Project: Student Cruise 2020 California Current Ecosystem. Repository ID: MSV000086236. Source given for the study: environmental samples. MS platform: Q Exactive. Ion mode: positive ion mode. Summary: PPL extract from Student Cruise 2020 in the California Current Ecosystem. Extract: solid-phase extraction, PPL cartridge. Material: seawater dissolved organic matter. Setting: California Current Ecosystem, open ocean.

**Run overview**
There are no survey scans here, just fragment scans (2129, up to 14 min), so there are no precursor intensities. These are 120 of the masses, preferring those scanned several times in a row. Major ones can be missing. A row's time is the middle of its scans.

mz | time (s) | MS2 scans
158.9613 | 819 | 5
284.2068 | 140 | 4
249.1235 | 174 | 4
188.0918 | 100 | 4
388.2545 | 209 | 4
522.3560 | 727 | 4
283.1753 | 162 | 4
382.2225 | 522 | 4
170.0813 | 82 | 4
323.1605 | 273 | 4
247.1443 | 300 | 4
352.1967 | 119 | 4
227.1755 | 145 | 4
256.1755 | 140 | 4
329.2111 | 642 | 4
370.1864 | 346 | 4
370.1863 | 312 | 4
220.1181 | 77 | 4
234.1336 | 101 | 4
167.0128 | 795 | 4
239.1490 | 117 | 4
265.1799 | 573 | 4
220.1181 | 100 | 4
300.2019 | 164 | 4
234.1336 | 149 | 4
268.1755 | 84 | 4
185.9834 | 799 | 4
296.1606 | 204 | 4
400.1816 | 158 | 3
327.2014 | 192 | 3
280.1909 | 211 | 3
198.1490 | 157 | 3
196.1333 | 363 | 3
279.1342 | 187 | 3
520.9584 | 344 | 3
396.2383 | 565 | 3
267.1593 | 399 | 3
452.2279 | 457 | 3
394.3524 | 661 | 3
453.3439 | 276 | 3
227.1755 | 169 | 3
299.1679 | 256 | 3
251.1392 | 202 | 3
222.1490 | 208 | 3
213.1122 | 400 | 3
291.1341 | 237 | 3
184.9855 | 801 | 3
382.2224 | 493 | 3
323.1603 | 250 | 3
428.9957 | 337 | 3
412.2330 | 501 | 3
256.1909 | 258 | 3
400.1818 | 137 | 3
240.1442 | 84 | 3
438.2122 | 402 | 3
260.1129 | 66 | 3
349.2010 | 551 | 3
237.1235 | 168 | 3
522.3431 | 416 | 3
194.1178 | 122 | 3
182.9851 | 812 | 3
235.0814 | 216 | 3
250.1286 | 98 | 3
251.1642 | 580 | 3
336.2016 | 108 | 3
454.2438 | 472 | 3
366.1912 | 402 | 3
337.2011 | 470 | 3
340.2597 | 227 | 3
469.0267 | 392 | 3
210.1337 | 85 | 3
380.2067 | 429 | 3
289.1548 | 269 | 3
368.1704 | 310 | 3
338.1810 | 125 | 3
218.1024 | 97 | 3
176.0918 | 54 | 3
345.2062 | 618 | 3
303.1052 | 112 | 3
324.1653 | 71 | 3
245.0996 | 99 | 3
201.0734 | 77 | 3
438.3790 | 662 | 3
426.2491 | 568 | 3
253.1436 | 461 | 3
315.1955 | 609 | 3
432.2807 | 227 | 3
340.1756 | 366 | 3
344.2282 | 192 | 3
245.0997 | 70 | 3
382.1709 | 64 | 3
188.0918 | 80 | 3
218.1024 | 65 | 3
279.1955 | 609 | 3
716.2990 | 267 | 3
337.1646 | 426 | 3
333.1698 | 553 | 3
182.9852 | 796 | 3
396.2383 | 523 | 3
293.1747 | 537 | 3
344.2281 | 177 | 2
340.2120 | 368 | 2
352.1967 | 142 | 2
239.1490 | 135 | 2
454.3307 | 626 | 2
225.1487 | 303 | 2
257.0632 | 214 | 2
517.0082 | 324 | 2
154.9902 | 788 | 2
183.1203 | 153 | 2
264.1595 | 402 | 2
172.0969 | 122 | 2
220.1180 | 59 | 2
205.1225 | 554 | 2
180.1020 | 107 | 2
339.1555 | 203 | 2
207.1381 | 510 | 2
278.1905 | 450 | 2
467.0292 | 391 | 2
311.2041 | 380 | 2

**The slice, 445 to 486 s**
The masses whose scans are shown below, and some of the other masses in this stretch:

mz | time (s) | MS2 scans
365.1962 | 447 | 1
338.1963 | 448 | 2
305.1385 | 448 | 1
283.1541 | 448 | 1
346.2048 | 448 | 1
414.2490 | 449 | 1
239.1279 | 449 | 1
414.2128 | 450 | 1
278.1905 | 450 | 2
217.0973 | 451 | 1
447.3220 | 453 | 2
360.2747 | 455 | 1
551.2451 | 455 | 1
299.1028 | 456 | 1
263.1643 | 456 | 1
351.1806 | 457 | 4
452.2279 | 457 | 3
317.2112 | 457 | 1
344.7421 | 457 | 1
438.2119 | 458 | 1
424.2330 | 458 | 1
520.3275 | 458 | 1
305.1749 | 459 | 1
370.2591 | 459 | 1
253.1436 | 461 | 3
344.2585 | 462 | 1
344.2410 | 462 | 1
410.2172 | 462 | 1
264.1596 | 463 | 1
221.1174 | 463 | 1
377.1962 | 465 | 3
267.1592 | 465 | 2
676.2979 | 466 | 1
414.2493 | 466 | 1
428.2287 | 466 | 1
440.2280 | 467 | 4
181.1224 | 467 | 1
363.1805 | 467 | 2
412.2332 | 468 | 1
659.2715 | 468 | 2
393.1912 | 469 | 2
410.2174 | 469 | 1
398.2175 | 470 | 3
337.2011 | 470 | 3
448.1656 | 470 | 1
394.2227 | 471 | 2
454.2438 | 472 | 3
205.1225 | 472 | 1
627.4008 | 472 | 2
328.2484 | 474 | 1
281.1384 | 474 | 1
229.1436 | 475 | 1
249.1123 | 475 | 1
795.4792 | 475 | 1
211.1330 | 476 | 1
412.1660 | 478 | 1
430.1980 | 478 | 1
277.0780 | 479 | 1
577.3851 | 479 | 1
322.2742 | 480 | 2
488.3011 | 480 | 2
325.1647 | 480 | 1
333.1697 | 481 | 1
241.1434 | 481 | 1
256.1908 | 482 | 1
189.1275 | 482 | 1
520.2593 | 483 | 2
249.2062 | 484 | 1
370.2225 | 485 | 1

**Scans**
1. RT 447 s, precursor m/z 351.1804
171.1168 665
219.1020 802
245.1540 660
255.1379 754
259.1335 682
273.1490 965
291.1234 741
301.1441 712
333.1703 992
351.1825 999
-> Composition C19H27O6+; not identified further. (p = 1.00).
Peak formulas, by exact mass:
- m/z 171.1168 C13H15+
- m/z 219.1020 C13H15O3+
- m/z 245.1540 C16H21O2+
- m/z 255.1379 C17H19O2+
- m/z 259.1335 C16H19O3+ loss of C3H8O3
- m/z 273.1490 C17H21O3+ loss of C2H6O3
- m/z 291.1234 C16H19O5+ loss of C3H8O
- m/z 301.1441 C18H21O4+
- m/z 333.1703 C19H25O5+ loss of H2O
- m/z 351.1825 C19H27O6+ (precursor)

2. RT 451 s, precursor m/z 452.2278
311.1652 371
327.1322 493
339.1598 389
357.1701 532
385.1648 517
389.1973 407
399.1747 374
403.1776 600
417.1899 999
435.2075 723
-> Composition C23H34NO8+; not identified further. (p = 0.99).
Peak formulas, by exact mass:
- m/z 311.1652 C20H23O3+
- m/z 327.1322 C15H21NO7+•
- m/z 339.1598 C21H23O4+
- m/z 357.1701 C21H25O5+
- m/z 385.1648 C22H25O6+
- m/z 389.1973 C22H29O6+ loss of CH5NO2
- m/z 403.1776 C22H27O7+

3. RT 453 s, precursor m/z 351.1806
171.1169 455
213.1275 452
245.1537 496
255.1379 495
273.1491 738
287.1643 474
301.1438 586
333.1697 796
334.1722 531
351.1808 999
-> Composition C19H27O6+; not identified further. (p = 1.00).
Peak formulas, by exact mass:
- m/z 171.1169 C13H15+
- m/z 213.1275 C15H17O+
- m/z 245.1537 C16H21O2+
- m/z 255.1379 C17H19O2+
- m/z 273.1491 C17H21O3+ loss of C2H6O3
- m/z 287.1643 C18H23O3+ loss of CH2O2 + H2O
- m/z 301.1438 C18H21O4+
- m/z 333.1697 C19H25O5+ loss of H2O
- m/z 351.1808 C19H27O6+ (precursor)

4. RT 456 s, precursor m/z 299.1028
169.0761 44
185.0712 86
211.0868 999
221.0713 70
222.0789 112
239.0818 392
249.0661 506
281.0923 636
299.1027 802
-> Ion C16H15N2O4+, likely [M+H]+ of C16H14N2O4; structure open. (p = 0.96).
Peak formulas, by exact mass:
- m/z 169.0761 C11H9N2+
- m/z 185.0712 C11H9N2O+
- m/z 211.0868 C13H11N2O+ loss of C3H4O3
- m/z 221.0713 C14H9N2O+ loss of C2H6O3
- m/z 222.0789 C14H10N2O+•
- m/z 239.0818 C14H11N2O2+ loss of C2H4O2
- m/z 249.0661 C15H9N2O2+
- m/z 281.0923 C16H13N2O3+ loss of H2O
- m/z 299.1027 C16H15N2O4+ (precursor)
Chance of each structure for C16H14N2O4 [M+H]+:
- COC(=O)C(O)CC(=O)c1nccc2c1[nH]c1ccccc12 (in silico), p=0.15
- none of these, p=0.85

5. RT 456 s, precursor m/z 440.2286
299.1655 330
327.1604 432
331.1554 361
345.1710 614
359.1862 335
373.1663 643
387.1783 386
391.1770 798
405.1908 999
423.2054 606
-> Ion C22H34NO8+, likely [M+NH4]+ of C22H30O8; structure open. (p = 0.96).
Peak formulas, by exact mass:
- m/z 299.1655 C19H23O3+
- m/z 327.1604 C20H23O4+
- m/z 331.1554 C19H23O5+
- m/z 345.1710 C20H25O5+
- m/z 359.1862 C21H27O5+
- m/z 373.1663 C21H25O6+
- m/z 391.1770 C21H27O7+
- m/z 405.1908 C22H29O7+ loss of H2O + NH3

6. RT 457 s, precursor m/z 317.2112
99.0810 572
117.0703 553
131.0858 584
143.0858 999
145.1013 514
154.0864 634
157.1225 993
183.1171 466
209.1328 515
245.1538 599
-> Composition C20H29O3+; not identified further. (p = 1.00).
Peak formulas, by exact mass:
- m/z 99.0810 C6H11O+
- m/z 117.0703 C9H9+
- m/z 131.0858 C10H11+
- m/z 143.0858 C11H11+
- m/z 157.1225 C9H17O2+
- m/z 183.1171 C14H15+
- m/z 245.1538 C16H21O2+ loss of C4H8O

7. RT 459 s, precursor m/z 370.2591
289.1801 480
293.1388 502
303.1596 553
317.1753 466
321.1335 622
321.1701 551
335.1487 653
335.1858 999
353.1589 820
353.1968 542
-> Ion C20H36NO5+, likely [M+NH4]+ of C20H32O5; structure open. Some main peaks are unassigned, so the spectrum may be mixed.

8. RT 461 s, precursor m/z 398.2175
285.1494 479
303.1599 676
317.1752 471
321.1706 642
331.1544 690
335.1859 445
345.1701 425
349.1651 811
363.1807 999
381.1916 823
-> Ion C20H32NO7+, likely [M+NH4]+ of C20H28O7; structure open. (p = 0.98).
Peak formulas, by exact mass:
- m/z 285.1494 C18H21O3+
- m/z 303.1599 C18H23O4+
- m/z 317.1752 C19H25O4+
- m/z 321.1706 C18H25O5+ loss of C2H7NO2
- m/z 331.1544 C19H23O5+
- m/z 335.1859 C19H27O5+ loss of CH5NO2
- m/z 345.1701 C20H25O5+ loss of 2 H2O + NH3
- m/z 349.1651 C19H25O6+
- m/z 363.1807 C20H27O6+ loss of H2O + NH3
- m/z 381.1916 C20H29O7+ loss of NH3

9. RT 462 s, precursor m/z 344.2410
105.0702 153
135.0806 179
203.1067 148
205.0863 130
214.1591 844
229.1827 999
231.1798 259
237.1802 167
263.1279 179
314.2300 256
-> Small ions: 135.0806 C9H11O+, 105.0702 C8H9+. Candidate ion formulas, none certain: C22H34NS+ 0.13.

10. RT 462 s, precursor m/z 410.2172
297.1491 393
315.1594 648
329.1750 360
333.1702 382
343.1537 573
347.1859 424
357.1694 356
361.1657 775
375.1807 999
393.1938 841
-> Ion C21H32NO7+, likely [M+NH4]+ of C21H28O7; structure open. (p = 0.94).
Peak formulas, by exact mass:
- m/z 297.1491 C19H21O3+
- m/z 315.1594 C19H23O4+
- m/z 329.1750 C20H25O4+
- m/z 333.1702 C19H25O5+ loss of C2H7NO2
- m/z 347.1859 C20H27O5+ loss of CH5NO2
- m/z 361.1657 C20H25O6+
- m/z 375.1807 C21H27O6+ loss of H2O + NH3

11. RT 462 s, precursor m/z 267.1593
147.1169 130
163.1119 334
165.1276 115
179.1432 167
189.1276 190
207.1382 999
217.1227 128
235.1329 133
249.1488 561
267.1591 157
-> Composition C15H23O4+; not identified further. (p = 1.00).
Peak formulas, by exact mass:
- m/z 147.1169 C11H15+
- m/z 163.1119 C11H15O+
- m/z 165.1276 C11H17O+
- m/z 179.1432 C12H19O+ loss of C3H4O3
- m/z 189.1276 C13H17O+ loss of C2H6O3
- m/z 207.1382 C13H19O2+ loss of C2H4O2
- m/z 217.1227 C14H17O2+
- m/z 235.1329 C14H19O3+ loss of CH4O
- m/z 249.1488 C15H21O3+ loss of H2O
- m/z 267.1591 C15H23O4+ (precursor)

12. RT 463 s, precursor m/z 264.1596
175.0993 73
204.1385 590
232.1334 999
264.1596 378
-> Ion C15H22NO3+, likely [M+H]+ of C15H21NO3; structure open. (p = 0.80).
Peak formulas, by exact mass:
- m/z 204.1385 C13H18NO+ loss of C2H4O2
- m/z 232.1334 C14H18NO2+ loss of CH4O
- m/z 264.1596 C15H22NO3+ (precursor)

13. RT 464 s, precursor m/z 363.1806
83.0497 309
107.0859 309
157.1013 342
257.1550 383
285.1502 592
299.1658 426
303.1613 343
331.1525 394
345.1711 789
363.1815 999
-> Composition C20H27O6+; not identified further. (p = 1.00).
Peak formulas, by exact mass:
- m/z 83.0497 C5H7O+
- m/z 107.0859 C8H11+
- m/z 157.1013 C12H13+
- m/z 257.1550 C17H21O2+
- m/z 285.1502 C18H21O3+ loss of C2H6O3
- m/z 299.1658 C19H23O3+ loss of CH2O2 + H2O
- m/z 345.1711 C20H25O5+ loss of H2O
- m/z 363.1815 C20H27O6+ (precursor)

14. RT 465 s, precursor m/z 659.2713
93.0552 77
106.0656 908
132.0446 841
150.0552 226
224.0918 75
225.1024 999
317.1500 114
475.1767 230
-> Ion C35H39N4O9+, likely [M+H]+ of C35H38N4O9; structure open. (p = 0.92). Likely class: Benzene and substituted derivatives.
Peak formulas, by exact mass:
- m/z 93.0552 C3H9O3+
- m/z 106.0656 C7H8N+
- m/z 132.0446 C8H6NO+
- m/z 150.0552 C8H8NO2+
- m/z 224.0918 C11H14NO4+
- m/z 225.1024 C14H13N2O+
- m/z 317.1500 C17H21N2O4+
- m/z 475.1767 C28H27O7+
Chance of each structure for C35H38N4O9 [M+H]+:
- O=C(Nc1ccc(Cc2ccc(NC(=O)OCC(O)CO)cc2)cc1)Nc1ccc(Cc2ccc(NC(=O)OCC(O)CO)cc2)cc1 (in silico), p=0.20
- none of these, p=0.80

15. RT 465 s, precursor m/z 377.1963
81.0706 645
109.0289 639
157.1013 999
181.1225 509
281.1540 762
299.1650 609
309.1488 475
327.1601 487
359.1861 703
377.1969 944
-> Composition C21H29O6+; not identified further. (p = 1.00).
Peak formulas, by exact mass:
- m/z 81.0706 C6H9+
- m/z 109.0289 C6H5O2+
- m/z 157.1013 C12H13+
- m/z 181.1225 C11H17O2+
- m/z 281.1540 C19H21O2+
- m/z 299.1650 C19H23O3+ loss of C2H6O3
- m/z 309.1488 C20H21O3+
- m/z 327.1601 C20H23O4+
- m/z 359.1861 C21H27O5+ loss of H2O
- m/z 377.1969 C21H29O6+ (precursor)

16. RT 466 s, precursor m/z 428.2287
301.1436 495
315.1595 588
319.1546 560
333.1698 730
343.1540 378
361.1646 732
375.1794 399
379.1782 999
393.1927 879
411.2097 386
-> Composition C21H34NO8+; not identified further. A better scan would help confirm this. (p = 0.93).
Peak formulas, by exact mass:
- m/z 301.1436 C18H21O4+
- m/z 315.1595 C19H23O4+
- m/z 319.1546 C18H23O5+
- m/z 333.1698 C19H25O5+
- m/z 343.1540 C20H23O5+
- m/z 361.1646 C20H25O6+
- m/z 393.1927 C21H29O7+ loss of H2O + NH3

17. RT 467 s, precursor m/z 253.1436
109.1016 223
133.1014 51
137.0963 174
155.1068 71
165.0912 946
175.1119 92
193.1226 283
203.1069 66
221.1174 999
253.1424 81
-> Ion C14H21O4+, likely [M+H]+ of C14H20O4; structure open. (p = 0.76).
Peak formulas, by exact mass:
- m/z 109.1016 C8H13+
- m/z 137.0963 C9H13O+
- m/z 155.1068 C9H15O2+ loss of C5H6O2
- m/z 165.0912 C10H13O2+ loss of C4H8O2
- m/z 175.1119 C12H15O+ loss of C2H6O3
- m/z 193.1226 C12H17O2+ loss of C2H4O2
- m/z 203.1069 C13H15O2+
- m/z 221.1174 C13H17O3+ loss of CH4O
- m/z 253.1424 C14H21O4+ (precursor)

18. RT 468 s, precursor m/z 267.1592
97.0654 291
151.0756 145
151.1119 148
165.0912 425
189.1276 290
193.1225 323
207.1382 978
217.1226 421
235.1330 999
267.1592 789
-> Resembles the [M+H]+ spectrum of Methyl jasmonate (CCC=CCC1C(=O)CCC1CC(=O)OC, m/z 225.1485); the precursor differs by +C2H2O. Ion C15H23O4+, neutral C15H22O4. Treat the relationship as a lead only.
Peak formulas, by exact mass:
- m/z 97.0654 C6H9O+
- m/z 151.0756 C9H11O2+
- m/z 151.1119 C10H15O+
- m/z 165.0912 C10H13O2+
- m/z 189.1276 C13H17O+ loss of C2H6O3
- m/z 193.1225 C12H17O2+ loss of C3H6O2
- m/z 207.1382 C13H19O2+ loss of C2H4O2
- m/z 217.1226 C14H17O2+
- m/z 235.1330 C14H19O3+ loss of CH4O
- m/z 267.1592 C15H23O4+ (precursor)

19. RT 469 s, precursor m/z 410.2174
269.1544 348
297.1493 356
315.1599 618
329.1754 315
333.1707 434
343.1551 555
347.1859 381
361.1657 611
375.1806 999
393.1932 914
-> Ion C21H32NO7+, likely [M+NH4]+ of C21H28O7; structure open. (p = 0.94).
Peak formulas, by exact mass:
- m/z 269.1544 C18H21O2+
- m/z 297.1493 C19H21O3+
- m/z 315.1599 C19H23O4+
- m/z 329.1754 C20H25O4+
- m/z 333.1707 C19H25O5+ loss of C2H7NO2
- m/z 343.1551 C20H23O5+
- m/z 347.1859 C20H27O5+ loss of CH5NO2
- m/z 361.1657 C20H25O6+
- m/z 375.1806 C21H27O6+ loss of H2O + NH3
- m/z 393.1932 C21H29O7+ loss of NH3

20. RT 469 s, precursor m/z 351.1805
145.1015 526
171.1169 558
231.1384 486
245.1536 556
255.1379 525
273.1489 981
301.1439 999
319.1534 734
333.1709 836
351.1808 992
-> Composition C19H27O6+; not identified further. (p = 1.00).
Peak formulas, by exact mass:
- m/z 171.1169 C13H15+
- m/z 231.1384 C15H19O2+
- m/z 245.1536 C16H21O2+
- m/z 255.1379 C17H19O2+
- m/z 273.1489 C17H21O3+ loss of C2H6O3
- m/z 301.1439 C18H21O4+
- m/z 333.1709 C19H25O5+ loss of H2O
- m/z 351.1808 C19H27O6+ (precursor)

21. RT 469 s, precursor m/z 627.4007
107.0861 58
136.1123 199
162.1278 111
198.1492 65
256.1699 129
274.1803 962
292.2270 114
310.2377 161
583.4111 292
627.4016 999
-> Ion C36H55N2O7+, likely [M+H]+ of C36H54N2O7; structure open. (p = 0.86).
Peak formulas, by exact mass:
- m/z 107.0861 C8H11+
- m/z 136.1123 C9H14N+
- m/z 162.1278 C11H16N+
- m/z 198.1492 C11H20NO2+
- m/z 256.1699 C17H22NO+
- m/z 274.1803 C17H24NO2+
- m/z 310.2377 C18H32NO3+
- m/z 583.4111 C35H55N2O5+ loss of CO2
- m/z 627.4016 C36H55N2O7+ (precursor)

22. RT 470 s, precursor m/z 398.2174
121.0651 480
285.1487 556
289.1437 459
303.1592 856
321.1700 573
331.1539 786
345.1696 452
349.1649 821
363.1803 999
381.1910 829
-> Ion C20H32NO7+, likely [M+NH4]+ of C20H28O7; structure open. (p = 0.96).
Peak formulas, by exact mass:
- m/z 121.0651 C8H9O+
- m/z 285.1487 C18H21O3+
- m/z 289.1437 C17H21O4+
- m/z 303.1592 C18H23O4+
- m/z 321.1700 C18H25O5+ loss of C2H7NO2
- m/z 349.1649 C19H25O6+
- m/z 363.1803 C20H27O6+ loss of H2O + NH3
- m/z 381.1910 C20H29O7+ loss of NH3

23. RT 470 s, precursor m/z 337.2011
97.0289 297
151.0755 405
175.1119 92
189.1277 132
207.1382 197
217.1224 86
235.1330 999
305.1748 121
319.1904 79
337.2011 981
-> Composition C19H29O5+; not identified further. (p = 0.99).
Peak formulas, by exact mass:
- m/z 97.0289 C5H5O2+
- m/z 151.0755 C9H11O2+
- m/z 175.1119 C12H15O+
- m/z 189.1277 C13H17O+
- m/z 207.1382 C13H19O2+
- m/z 217.1224 C14H17O2+
- m/z 235.1330 C14H19O3+
- m/z 305.1748 C18H25O4+ loss of CH4O
- m/z 319.1904 C19H27O4+ loss of H2O
- m/z 337.2011 C19H29O5+ (precursor)

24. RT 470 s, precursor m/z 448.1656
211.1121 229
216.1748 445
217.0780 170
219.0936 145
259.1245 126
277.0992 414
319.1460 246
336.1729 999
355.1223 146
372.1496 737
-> Unassigned.

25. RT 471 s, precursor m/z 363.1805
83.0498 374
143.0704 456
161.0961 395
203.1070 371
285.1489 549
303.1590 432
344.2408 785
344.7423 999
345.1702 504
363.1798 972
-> Ion C20H27O6+, likely [M+H]+ of C20H26O6; structure open. (p = 0.93).
Peak formulas, by exact mass:
- m/z 83.0498 C5H7O+
- m/z 143.0704 C7H11O3+
- m/z 161.0961 C11H13O+
- m/z 203.1070 C13H15O2+
- m/z 285.1489 C18H21O3+ loss of C2H6O3
- m/z 345.1702 C20H25O5+ loss of H2O
- m/z 363.1798 C20H27O6+ (precursor)

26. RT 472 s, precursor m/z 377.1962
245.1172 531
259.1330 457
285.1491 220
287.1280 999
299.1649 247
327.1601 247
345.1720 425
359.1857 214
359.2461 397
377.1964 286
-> Composition C21H29O6+; not identified further. (p = 1.00).
Peak formulas, by exact mass:
- m/z 245.1172 C15H17O3+
- m/z 259.1330 C16H19O3+
- m/z 285.1491 C18H21O3+ loss of C3H8O3
- m/z 287.1280 C17H19O4+ loss of C4H10O2
- m/z 299.1649 C19H23O3+ loss of C2H6O3
- m/z 327.1601 C20H23O4+
- m/z 345.1720 C20H25O5+ loss of CH4O
- m/z 359.1857 C21H27O5+ loss of H2O
- m/z 377.1964 C21H29O6+ (precursor)

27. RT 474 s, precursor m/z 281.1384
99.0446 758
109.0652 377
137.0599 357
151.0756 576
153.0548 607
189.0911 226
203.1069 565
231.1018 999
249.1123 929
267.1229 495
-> Ion C15H21O5+, likely [M+H]+ of C15H20O5; structure open. (p = 0.89).
Peak formulas, by exact mass:
- m/z 99.0446 C5H7O2+
- m/z 109.0652 C7H9O+
- m/z 137.0599 C8H9O2+
- m/z 151.0756 C9H11O2+
- m/z 153.0548 C8H9O3+
- m/z 189.0911 C12H13O2+ loss of C3H8O3
- m/z 203.1069 C13H15O2+ loss of C2H6O3
- m/z 231.1018 C14H15O3+
- m/z 249.1123 C14H17O4+ loss of CH4O
- m/z 267.1229 C14H19O5+ loss of CH2

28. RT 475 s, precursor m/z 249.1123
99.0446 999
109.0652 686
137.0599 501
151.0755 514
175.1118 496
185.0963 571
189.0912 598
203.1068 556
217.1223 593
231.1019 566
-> Composition C14H17O4+; not identified further. (p = 1.00).
Peak formulas, by exact mass:
- m/z 99.0446 C5H7O2+
- m/z 109.0652 C7H9O+
- m/z 137.0599 C8H9O2+
- m/z 151.0755 C9H11O2+ loss of C5H6O2
- m/z 175.1118 C12H15O+ loss of C2H2O3
- m/z 185.0963 C13H13O+ loss of CH2O2 + H2O
- m/z 189.0912 C12H13O2+ loss of C2H4O2
- m/z 203.1068 C13H15O2+ loss of CH2O2
- m/z 231.1019 C14H15O3+ loss of H2O

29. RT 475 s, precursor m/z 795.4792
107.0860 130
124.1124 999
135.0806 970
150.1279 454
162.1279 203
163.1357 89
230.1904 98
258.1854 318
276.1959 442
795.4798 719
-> Small ions: 162.1279 C11H16N+, 150.1279 C10H16N+, 135.0806 C9H11O+, 124.1124 C8H14N+, 107.0860 C8H11+.

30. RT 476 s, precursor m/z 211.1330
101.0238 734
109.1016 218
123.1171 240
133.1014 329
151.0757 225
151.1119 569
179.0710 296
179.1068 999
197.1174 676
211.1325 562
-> Composition C12H19O3+; not identified further. (p = 1.00).
Peak formulas, by exact mass:
- m/z 101.0238 C4H5O3+
- m/z 109.1016 C8H13+
- m/z 123.1171 C9H15+ loss of C3H4O3
- m/z 151.0757 C9H11O2+ loss of C3H8O
- m/z 151.1119 C10H15O+ loss of C2H4O2
- m/z 179.1068 C11H15O2+ loss of CH4O
- m/z 197.1174 C11H17O3+ loss of CH2
- m/z 211.1325 C12H19O3+ (precursor)

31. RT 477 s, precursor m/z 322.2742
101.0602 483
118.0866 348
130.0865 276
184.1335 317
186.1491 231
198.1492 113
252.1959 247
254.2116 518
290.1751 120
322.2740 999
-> Ion C20H36NO2+, likely [M+H]+ of C20H35NO2; structure open. (p = 0.88).
Peak formulas, by exact mass:
- m/z 101.0602 C5H9O2+
- m/z 118.0866 C5H12NO2+
- m/z 130.0865 C6H12NO2+
- m/z 184.1335 C10H18NO2+
- m/z 186.1491 C10H20NO2+
- m/z 198.1492 C11H20NO2+
- m/z 252.1959 C15H26NO2+ loss of C5H10
- m/z 254.2116 C15H28NO2+ loss of C5H8
- m/z 322.2740 C20H36NO2+ (precursor)

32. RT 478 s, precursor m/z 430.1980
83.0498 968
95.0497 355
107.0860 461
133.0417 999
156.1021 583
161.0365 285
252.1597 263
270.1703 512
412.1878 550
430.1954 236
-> Neutral losses: H2O to 412.1878. Small ions: 156.1021 C8H14NO2+, 107.0860 C8H11+, 95.0497 C6H7O+, 83.0498 C5H7O+.

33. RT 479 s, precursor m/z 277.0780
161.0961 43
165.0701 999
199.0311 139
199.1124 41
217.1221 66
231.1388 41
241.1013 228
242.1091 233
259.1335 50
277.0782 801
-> Composition C19H14Cl+; not identified further. (p = 0.99). Likely class: Triphenyl compounds.
Peak formulas, by exact mass:
- m/z 165.0701 C13H9+
- m/z 199.0311 C13H8Cl+ loss of C6H6
- m/z 241.1013 C19H13+ loss of HCl
- m/z 242.1091 C19H14+•
- m/z 277.0782 C19H14Cl+ (precursor)

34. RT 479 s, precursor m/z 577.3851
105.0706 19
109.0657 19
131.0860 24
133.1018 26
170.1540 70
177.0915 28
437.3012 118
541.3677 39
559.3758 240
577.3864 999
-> Ion formula probably C32H53N2O7+. (p = 0.88).
Peak formulas, by exact mass:
- m/z 105.0706 C8H9+
- m/z 109.0657 C7H9O+
- m/z 131.0860 C10H11+
- m/z 170.1540 C10H20NO+
- m/z 177.0915 C11H13O2+
- m/z 437.3012 C24H41N2O5+
- m/z 559.3758 C32H51N2O6+ loss of H2O
- m/z 577.3864 C32H53N2O7+ (precursor)

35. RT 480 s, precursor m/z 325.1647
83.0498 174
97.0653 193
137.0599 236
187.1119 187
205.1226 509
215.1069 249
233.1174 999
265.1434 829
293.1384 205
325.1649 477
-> Ion C17H25O6+, likely [M+H]+ of C17H24O6; structure open. (p = 0.87).
Peak formulas, by exact mass:
- m/z 83.0498 C5H7O+
- m/z 97.0653 C6H9O+
- m/z 137.0599 C8H9O2+
- m/z 187.1119 C13H15O+
- m/z 205.1226 C13H17O2+
- m/z 215.1069 C14H15O2+
- m/z 233.1174 C14H17O3+ loss of C3H8O3
- m/z 265.1434 C15H21O4+ loss of C2H4O2
- m/z 293.1384 C16H21O5+ loss of CH4O
- m/z 325.1649 C17H25O6+ (precursor)

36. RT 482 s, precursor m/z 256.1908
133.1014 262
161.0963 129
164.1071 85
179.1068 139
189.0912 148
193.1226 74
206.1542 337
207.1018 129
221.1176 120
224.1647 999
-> Composition C14H26NO3+; not identified further. (p = 0.94).
Peak formulas, by exact mass:
- m/z 161.0963 C11H13O+
- m/z 179.1068 C11H15O2+
- m/z 193.1226 C12H17O2+
- m/z 206.1542 C13H20NO+
- m/z 224.1647 C13H22NO2+ loss of CH4O

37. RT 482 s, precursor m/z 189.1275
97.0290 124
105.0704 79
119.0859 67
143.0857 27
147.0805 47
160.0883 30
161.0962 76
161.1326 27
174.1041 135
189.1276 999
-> Composition C13H17O+; not identified further. (p = 1.00).
Peak formulas, by exact mass:
- m/z 105.0704 C8H9+ loss of C5H8O
- m/z 119.0859 C9H11+ loss of C4H6O
- m/z 143.0857 C11H11+ loss of C2H6O
- m/z 147.0805 C10H11O+ loss of C3H6
- m/z 160.0883 C11H12O+•
- m/z 161.0962 C11H13O+ loss of C2H4
- m/z 161.1326 C12H17+ loss of CO
- m/z 174.1041 C12H14O+•
- m/z 189.1276 C13H17O+ (precursor)

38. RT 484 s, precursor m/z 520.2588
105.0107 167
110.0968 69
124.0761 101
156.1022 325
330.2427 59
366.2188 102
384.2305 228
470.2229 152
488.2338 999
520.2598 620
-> Ion formula probably C26H44Cl2NO5+. (p = 0.67).
Peak formulas, by exact mass:
- m/z 105.0107 C4H6ClO+
- m/z 110.0968 C7H12N+
- m/z 124.0761 C7H10NO+
- m/z 156.1022 C8H14NO2+
- m/z 384.2305 C21H35ClNO3+
- m/z 470.2229 C25H38Cl2NO3+
- m/z 488.2338 C25H40Cl2NO4+ loss of CH4O
- m/z 520.2598 C26H44Cl2NO5+ (precursor)

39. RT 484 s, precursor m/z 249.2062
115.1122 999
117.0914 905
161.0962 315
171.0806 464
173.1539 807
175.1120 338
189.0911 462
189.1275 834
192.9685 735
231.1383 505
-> Ion formula probably C13H29O4+. A better scan would help confirm this.

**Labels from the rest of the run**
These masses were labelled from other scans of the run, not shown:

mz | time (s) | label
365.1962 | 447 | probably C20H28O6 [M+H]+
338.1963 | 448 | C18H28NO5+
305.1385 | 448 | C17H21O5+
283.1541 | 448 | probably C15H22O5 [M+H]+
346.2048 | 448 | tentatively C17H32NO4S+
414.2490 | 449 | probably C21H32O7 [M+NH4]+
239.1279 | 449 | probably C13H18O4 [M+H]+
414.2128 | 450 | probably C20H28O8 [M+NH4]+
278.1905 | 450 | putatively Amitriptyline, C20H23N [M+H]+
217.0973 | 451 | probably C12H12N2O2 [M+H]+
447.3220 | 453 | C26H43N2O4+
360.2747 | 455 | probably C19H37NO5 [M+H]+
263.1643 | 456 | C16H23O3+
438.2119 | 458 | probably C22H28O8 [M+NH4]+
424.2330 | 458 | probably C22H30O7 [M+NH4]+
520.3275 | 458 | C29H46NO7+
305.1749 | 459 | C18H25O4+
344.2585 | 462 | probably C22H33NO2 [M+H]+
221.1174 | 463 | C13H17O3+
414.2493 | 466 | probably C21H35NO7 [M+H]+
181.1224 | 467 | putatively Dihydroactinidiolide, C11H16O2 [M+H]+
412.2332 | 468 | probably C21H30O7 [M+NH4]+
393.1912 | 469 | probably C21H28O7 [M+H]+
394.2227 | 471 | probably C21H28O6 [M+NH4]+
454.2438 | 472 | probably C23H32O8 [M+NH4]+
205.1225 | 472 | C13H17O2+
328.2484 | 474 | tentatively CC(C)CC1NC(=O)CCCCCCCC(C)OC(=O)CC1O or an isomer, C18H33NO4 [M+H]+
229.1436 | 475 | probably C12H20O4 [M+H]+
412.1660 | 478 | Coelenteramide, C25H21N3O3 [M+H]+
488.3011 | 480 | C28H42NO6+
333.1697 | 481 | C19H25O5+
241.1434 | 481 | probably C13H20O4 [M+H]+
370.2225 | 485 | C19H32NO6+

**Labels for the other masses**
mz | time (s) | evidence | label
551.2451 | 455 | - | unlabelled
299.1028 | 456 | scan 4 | probably C16H14N2O4 [M+H]+
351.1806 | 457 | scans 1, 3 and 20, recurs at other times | C19H27O6+ (perhaps background, or a peak's tail)
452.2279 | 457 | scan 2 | C23H34NO8+
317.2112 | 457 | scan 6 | C20H29O3+
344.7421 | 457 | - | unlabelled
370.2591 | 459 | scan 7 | probably C20H32O5 [M+NH4]+ (the spectrum may be mixed)
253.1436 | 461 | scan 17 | probably C14H20O4 [M+H]+
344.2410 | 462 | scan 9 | unlabelled
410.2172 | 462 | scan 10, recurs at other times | probably C21H28O7 [M+NH4]+ (perhaps background, or a peak's tail)
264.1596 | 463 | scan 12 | probably C15H21NO3 [M+H]+
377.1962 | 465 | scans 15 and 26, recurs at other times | C21H29O6+ (perhaps background, or a peak's tail)
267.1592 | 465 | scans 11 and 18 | probably C15H22O4 [M+H]+
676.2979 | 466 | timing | probably [M+NH4]+ of the molecule that gives 659.2715 (C35H38N4O9)
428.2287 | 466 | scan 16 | probably C21H34NO8+
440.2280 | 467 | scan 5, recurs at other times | probably C22H30O8 [M+NH4]+ (perhaps background, or a peak's tail)
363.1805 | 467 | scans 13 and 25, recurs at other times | probably C20H26O6 [M+H]+ (perhaps background, or a peak's tail)
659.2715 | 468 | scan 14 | probably C35H38N4O9 [M+H]+
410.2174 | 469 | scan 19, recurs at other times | probably C21H28O7 [M+NH4]+ (perhaps background, or a peak's tail)
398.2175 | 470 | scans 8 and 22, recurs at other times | probably C20H28O7 [M+NH4]+ (perhaps background, or a peak's tail)
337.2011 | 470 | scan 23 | C19H29O5+
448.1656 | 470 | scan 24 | unlabelled
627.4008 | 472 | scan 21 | probably C36H54N2O7 [M+H]+
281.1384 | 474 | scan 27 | probably C15H20O5 [M+H]+
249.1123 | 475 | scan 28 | C14H17O4+
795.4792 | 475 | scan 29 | unlabelled
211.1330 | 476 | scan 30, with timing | probably [M+H-H2O]+ of the molecule that gives 229.1436 (C12H20O4)
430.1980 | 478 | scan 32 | unlabelled
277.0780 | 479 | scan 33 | C19H14Cl+
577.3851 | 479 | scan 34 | tentatively C32H53N2O7+
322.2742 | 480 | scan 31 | probably C20H35NO2 [M+H]+
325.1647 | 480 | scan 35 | probably C17H24O6 [M+H]+
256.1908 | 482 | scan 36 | C14H26NO3+
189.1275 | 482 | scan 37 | C13H17O+
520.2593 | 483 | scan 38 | tentatively C26H44Cl2NO5+
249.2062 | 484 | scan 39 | tentatively C13H29O4+

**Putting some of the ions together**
- At 468 s, 2 masses probably come from one molecule, C35H38N4O9: 659.2715 [M+H]+ and 676.2979 [M+NH4]+.
- At 475 s, 2 masses probably come from one molecule, C12H20O4: 229.1436 [M+H]+ and 211.1330 [M+H-H2O]+.